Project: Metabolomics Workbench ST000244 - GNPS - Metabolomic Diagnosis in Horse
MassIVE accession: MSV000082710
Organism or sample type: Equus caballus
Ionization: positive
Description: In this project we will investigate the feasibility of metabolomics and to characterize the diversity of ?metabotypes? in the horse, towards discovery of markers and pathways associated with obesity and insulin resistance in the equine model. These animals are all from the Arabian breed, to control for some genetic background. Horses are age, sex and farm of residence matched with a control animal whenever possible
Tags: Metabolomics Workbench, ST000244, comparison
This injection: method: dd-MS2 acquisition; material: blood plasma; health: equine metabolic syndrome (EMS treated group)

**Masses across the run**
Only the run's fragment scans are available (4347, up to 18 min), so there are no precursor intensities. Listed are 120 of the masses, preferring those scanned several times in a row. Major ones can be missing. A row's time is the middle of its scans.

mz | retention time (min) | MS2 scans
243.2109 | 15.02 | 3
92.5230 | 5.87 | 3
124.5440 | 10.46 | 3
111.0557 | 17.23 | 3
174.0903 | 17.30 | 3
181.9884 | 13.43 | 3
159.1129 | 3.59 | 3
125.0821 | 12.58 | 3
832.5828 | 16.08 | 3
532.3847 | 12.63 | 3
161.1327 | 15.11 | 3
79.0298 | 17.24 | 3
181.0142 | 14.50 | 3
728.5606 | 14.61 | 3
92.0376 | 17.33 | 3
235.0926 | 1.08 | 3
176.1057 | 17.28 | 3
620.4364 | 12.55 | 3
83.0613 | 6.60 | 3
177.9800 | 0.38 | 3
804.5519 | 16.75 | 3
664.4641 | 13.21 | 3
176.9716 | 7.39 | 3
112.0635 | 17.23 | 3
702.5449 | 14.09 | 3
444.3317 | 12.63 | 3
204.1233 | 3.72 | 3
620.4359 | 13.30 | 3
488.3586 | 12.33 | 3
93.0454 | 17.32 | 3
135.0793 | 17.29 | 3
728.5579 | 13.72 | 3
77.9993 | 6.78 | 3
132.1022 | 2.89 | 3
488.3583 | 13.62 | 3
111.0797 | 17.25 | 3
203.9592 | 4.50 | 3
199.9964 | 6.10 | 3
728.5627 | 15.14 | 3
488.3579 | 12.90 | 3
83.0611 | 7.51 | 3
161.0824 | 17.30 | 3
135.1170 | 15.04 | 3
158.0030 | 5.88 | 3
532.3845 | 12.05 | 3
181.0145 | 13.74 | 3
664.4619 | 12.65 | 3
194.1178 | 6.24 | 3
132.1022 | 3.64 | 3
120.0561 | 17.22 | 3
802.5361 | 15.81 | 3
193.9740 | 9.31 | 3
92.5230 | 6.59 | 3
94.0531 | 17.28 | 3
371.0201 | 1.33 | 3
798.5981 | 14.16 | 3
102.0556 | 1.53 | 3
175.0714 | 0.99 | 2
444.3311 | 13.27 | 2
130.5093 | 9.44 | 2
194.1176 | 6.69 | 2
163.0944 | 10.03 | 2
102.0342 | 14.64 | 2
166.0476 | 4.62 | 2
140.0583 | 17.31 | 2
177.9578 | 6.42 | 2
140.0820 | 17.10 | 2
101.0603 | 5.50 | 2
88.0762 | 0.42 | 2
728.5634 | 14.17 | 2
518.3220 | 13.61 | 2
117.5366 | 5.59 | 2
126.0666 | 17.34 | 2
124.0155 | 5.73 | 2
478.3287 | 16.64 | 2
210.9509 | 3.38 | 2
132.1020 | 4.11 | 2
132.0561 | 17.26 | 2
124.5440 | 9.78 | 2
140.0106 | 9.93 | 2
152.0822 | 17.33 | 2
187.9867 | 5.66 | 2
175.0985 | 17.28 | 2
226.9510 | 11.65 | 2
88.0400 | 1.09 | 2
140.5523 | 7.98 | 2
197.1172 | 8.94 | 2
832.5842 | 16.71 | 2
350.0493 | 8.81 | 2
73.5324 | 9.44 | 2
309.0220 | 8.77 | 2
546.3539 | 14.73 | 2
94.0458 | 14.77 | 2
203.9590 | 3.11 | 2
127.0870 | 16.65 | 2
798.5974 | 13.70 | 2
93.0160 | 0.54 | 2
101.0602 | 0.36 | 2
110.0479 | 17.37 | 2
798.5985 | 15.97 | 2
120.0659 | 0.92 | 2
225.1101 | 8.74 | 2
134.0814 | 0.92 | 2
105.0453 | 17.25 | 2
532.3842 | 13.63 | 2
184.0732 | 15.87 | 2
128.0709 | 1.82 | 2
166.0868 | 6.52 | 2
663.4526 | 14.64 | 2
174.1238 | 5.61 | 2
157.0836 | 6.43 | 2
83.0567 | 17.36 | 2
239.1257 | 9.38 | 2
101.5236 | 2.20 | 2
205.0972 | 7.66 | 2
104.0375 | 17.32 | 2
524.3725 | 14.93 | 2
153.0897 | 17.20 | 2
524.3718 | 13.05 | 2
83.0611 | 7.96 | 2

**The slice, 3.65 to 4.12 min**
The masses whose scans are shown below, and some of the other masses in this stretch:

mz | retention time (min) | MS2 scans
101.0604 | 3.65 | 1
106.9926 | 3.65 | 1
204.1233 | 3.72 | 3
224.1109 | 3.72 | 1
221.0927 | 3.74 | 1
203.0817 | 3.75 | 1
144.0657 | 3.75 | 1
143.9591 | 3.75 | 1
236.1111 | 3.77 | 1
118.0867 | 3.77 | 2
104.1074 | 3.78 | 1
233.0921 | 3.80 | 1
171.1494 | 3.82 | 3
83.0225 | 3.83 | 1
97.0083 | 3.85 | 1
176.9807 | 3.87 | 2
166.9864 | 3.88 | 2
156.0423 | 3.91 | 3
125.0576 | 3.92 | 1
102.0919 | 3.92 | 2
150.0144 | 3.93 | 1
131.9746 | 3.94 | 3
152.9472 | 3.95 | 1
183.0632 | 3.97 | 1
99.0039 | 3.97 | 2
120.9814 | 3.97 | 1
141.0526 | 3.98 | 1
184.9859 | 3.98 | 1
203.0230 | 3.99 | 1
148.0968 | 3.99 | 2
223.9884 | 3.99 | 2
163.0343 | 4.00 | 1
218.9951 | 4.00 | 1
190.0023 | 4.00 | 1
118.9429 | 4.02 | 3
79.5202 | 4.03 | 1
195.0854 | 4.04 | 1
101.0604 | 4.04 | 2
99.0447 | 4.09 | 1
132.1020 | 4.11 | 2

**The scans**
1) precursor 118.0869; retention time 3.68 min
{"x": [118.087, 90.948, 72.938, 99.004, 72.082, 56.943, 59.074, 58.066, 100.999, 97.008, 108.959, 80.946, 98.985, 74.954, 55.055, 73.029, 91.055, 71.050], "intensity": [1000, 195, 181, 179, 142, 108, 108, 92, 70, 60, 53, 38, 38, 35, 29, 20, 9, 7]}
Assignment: Fragment formulas: 73.029 C3H5O2+, 72.082 C4H10N+, 58.066 C3H8N+, 55.055 C4H7+. Ion formula C5H12NO2+; adduct and structure open.

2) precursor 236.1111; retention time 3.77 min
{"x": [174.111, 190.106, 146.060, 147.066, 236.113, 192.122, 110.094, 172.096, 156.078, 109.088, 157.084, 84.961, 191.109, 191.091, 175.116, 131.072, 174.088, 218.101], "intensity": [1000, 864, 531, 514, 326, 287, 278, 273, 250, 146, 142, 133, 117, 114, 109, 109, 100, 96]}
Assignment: Losses from the precursor: CO2 to 192.122, CH3NO to 191.091, CH2O2 to 190.106, CH2O2 + H2O to 172.096.

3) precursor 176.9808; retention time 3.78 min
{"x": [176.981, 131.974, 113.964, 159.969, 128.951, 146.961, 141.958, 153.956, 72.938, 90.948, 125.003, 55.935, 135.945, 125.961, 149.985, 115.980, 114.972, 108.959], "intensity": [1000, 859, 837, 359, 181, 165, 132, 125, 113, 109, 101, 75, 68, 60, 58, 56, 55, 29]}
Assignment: Likely inorganic or metal-containing ion. Estimated probability 0.80.

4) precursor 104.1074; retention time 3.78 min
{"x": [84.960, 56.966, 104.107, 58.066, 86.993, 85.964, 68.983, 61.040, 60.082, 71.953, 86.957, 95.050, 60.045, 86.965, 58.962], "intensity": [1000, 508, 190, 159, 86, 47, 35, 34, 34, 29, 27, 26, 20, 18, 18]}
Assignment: Tentative composition C5H14NO+. Some main peaks are unassigned, so the spectrum may be mixed.

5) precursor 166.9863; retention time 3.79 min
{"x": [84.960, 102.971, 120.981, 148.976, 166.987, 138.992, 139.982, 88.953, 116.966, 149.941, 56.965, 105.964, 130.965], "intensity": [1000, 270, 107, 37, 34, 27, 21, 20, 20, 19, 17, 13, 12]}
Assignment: Likely inorganic or metal-containing ion. Estimated probability 0.80.

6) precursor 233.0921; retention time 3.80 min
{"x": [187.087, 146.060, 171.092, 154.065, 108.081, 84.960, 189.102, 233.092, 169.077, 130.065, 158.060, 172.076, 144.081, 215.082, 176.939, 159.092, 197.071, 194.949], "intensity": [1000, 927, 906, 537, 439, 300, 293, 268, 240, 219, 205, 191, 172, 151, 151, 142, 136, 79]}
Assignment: Assigned product ions: 189.102 C11H13N2O+, 187.087 C11H11N2O+, 171.092 C11H11N2+, 154.065 C11H8N+, 146.060 C9H8NO+, 108.081 C7H10N+. Ion formula C12H13N2O3+; adduct and structure open. Estimated probability 0.99.
Structure candidates for C12H12N2O3 [M+H]+, most likely first: 2-oxospiro[1H-indole-3,4'-pyrrolidine]-2'-carboxylic acid, O=C(O)C1CC2(CN1)C(=O)Nc1ccccc12 (0.29) | O=C(O)C1CC2(CNc3ccccc32)C(=O)N1 (0.04) | other (0.67)

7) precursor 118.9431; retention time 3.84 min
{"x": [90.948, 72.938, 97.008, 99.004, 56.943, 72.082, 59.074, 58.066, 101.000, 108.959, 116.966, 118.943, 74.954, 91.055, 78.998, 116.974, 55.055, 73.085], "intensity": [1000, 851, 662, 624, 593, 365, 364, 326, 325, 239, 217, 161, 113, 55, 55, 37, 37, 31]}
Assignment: Probably not a sample metabolite as such: iron adduct ion, FeCH3O3+. Estimated probability 0.97.

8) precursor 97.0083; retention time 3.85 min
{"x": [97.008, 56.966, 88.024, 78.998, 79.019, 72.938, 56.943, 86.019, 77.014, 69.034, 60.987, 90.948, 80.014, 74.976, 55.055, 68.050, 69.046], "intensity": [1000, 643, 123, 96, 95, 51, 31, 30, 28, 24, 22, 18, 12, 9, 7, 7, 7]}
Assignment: Losses from the precursor: H2O to 78.998.

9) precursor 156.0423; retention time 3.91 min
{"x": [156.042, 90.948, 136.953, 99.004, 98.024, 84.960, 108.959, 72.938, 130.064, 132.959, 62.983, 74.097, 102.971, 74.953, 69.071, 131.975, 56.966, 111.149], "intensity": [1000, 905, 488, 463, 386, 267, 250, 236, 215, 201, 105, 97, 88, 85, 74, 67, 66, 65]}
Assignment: Ion formula C5H11KNO2+; adduct and structure open. This ion alone may not settle the call. Some main peaks are unassigned, so the spectrum may be mixed.

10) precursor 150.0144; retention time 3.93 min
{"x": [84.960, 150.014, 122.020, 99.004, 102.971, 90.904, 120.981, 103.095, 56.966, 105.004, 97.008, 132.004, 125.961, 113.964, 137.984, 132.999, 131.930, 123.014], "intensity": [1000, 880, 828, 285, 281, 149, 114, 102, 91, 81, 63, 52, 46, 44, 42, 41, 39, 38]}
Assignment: Likely inorganic or metal-containing ion. Estimated probability 0.80.

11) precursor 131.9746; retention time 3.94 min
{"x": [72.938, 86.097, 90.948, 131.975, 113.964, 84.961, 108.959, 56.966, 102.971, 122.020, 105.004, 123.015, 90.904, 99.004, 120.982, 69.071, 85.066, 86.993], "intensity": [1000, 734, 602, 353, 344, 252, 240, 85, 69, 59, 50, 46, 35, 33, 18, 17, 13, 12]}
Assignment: Likely inorganic or metal-containing ion. Estimated probability 0.80.

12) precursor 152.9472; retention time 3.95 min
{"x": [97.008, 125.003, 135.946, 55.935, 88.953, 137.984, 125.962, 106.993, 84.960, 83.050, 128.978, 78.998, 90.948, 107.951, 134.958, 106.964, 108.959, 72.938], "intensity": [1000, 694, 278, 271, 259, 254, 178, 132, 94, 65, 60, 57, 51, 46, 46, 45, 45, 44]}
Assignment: Likely inorganic or metal-containing ion. Estimated probability 0.80.

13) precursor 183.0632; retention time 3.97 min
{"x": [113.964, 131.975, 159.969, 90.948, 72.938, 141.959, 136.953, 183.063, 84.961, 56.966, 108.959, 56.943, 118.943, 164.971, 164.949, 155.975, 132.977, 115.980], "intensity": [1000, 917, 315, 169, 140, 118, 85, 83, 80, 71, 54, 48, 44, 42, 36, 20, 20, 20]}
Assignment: Tentative composition C7H12NaO4+. Some main peaks are unassigned, so the spectrum may be mixed.

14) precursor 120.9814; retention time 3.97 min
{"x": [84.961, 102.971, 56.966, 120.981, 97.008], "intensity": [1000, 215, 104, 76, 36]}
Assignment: Likely inorganic or metal-containing ion. Estimated probability 0.80.

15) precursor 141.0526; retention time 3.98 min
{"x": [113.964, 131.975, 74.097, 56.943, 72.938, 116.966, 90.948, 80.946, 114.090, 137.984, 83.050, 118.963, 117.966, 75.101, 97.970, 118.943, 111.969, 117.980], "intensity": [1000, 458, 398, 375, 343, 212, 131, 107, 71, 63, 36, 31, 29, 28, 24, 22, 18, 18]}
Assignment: Likely inorganic or metal-containing ion. Estimated probability 0.80.

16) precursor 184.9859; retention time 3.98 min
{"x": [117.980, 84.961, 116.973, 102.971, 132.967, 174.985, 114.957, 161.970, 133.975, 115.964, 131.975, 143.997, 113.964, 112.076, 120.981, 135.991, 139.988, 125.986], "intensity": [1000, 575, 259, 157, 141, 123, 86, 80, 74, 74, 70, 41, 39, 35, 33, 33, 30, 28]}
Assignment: Likely inorganic or metal-containing ion. Estimated probability 0.80.

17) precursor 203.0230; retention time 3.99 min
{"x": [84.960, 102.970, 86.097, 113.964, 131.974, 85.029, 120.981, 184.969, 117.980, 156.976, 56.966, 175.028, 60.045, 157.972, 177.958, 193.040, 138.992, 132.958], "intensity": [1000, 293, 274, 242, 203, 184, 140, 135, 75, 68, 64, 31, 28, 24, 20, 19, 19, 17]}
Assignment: Likely inorganic or metal-containing ion. Estimated probability 0.80.

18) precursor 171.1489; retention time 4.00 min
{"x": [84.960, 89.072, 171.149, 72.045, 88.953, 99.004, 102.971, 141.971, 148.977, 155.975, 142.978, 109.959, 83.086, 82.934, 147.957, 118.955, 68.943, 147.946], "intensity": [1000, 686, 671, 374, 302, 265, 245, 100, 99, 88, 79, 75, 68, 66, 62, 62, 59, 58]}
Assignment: Tentative composition C9H19N2O+.

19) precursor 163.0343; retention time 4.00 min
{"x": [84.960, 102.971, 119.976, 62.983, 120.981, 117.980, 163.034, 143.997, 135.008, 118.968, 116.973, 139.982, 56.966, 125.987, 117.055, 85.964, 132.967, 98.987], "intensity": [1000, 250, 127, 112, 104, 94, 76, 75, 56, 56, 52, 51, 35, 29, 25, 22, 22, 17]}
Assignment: Likely inorganic or metal-containing ion. Estimated probability 0.80.

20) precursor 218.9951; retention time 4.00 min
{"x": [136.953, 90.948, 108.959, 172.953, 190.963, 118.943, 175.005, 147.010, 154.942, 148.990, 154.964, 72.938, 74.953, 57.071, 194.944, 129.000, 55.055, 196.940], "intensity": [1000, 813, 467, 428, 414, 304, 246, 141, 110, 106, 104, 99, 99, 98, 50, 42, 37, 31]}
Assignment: Likely inorganic or metal-containing ion. Estimated probability 0.80.

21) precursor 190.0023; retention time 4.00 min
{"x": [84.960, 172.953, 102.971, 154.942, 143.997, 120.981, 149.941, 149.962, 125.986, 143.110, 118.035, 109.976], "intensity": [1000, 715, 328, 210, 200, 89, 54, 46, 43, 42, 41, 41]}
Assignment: Likely inorganic or metal-containing ion. Estimated probability 0.80.

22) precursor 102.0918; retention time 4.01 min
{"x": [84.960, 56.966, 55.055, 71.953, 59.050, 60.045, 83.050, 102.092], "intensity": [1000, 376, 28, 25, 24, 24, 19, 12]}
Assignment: Tentative composition C5H12NO+. Some main peaks are unassigned, so the spectrum may be mixed.

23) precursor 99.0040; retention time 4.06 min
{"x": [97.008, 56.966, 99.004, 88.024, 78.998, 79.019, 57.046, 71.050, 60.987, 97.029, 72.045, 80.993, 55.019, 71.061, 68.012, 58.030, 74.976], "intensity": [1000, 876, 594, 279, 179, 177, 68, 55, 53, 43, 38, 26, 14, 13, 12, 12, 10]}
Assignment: Losses from the precursor: HF to 78.998.

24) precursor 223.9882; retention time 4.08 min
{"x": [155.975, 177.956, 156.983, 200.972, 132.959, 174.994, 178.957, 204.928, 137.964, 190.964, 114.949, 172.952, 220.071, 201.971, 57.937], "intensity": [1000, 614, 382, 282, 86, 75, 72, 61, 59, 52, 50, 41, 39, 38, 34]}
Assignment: Likely inorganic or metal-containing ion. Estimated probability 0.80.

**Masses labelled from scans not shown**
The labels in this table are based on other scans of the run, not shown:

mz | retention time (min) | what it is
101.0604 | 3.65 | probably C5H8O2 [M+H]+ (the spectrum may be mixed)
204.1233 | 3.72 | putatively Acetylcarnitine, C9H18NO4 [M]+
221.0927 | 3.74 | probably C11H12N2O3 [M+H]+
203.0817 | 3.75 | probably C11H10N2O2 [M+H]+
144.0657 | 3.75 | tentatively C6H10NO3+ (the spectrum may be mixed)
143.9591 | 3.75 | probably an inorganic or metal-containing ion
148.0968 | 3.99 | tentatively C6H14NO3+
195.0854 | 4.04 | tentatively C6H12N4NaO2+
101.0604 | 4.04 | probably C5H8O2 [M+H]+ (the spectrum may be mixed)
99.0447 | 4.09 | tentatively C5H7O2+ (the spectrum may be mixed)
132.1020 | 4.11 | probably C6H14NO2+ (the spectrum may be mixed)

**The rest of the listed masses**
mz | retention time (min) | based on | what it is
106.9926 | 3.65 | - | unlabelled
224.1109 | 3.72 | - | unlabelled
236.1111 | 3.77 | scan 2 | unlabelled
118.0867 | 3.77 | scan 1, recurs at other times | probably C5H12NO2+ (perhaps background, or a peak's tail)
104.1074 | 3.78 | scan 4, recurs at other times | tentatively C5H14NO+ (the spectrum may be mixed) (perhaps background, or a peak's tail)
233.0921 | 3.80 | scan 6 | C12H13N2O3+
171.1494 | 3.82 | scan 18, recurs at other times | tentatively C9H19N2O+ (perhaps background, or a peak's tail)
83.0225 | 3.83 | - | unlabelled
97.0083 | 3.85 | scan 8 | unlabelled
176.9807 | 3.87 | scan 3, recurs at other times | probably an inorganic or metal-containing ion (perhaps background, or a peak's tail)
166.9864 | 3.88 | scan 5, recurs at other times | probably an inorganic or metal-containing ion (perhaps background, or a peak's tail)
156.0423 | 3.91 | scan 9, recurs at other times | probably C5H11KNO2+ (the spectrum may be mixed) (perhaps background, or a peak's tail)
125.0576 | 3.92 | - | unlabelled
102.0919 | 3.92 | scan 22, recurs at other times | tentatively C5H12NO+ (the spectrum may be mixed) (perhaps background, or a peak's tail)
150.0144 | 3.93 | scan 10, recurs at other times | probably an inorganic or metal-containing ion (perhaps background, or a peak's tail)
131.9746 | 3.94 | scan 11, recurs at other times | probably an inorganic or metal-containing ion (perhaps background, or a peak's tail)
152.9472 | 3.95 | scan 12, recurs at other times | probably an inorganic or metal-containing ion (perhaps background, or a peak's tail)
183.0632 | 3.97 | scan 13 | tentatively C7H12NaO4+ (the spectrum may be mixed)
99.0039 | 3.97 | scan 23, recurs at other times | unlabelled (perhaps background, or a peak's tail)
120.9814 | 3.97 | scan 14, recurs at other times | probably an inorganic or metal-containing ion (perhaps background, or a peak's tail)
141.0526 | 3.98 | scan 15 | probably an inorganic or metal-containing ion
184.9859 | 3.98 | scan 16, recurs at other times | probably an inorganic or metal-containing ion (perhaps background, or a peak's tail)
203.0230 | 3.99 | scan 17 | probably an inorganic or metal-containing ion
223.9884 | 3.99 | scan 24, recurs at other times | probably an inorganic or metal-containing ion (perhaps background, or a peak's tail)
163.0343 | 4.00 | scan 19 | probably an inorganic or metal-containing ion
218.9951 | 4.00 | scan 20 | probably an inorganic or metal-containing ion
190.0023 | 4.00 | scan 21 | probably an inorganic or metal-containing ion
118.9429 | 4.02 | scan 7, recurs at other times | probably an iron adduct ion (perhaps background, or a peak's tail)
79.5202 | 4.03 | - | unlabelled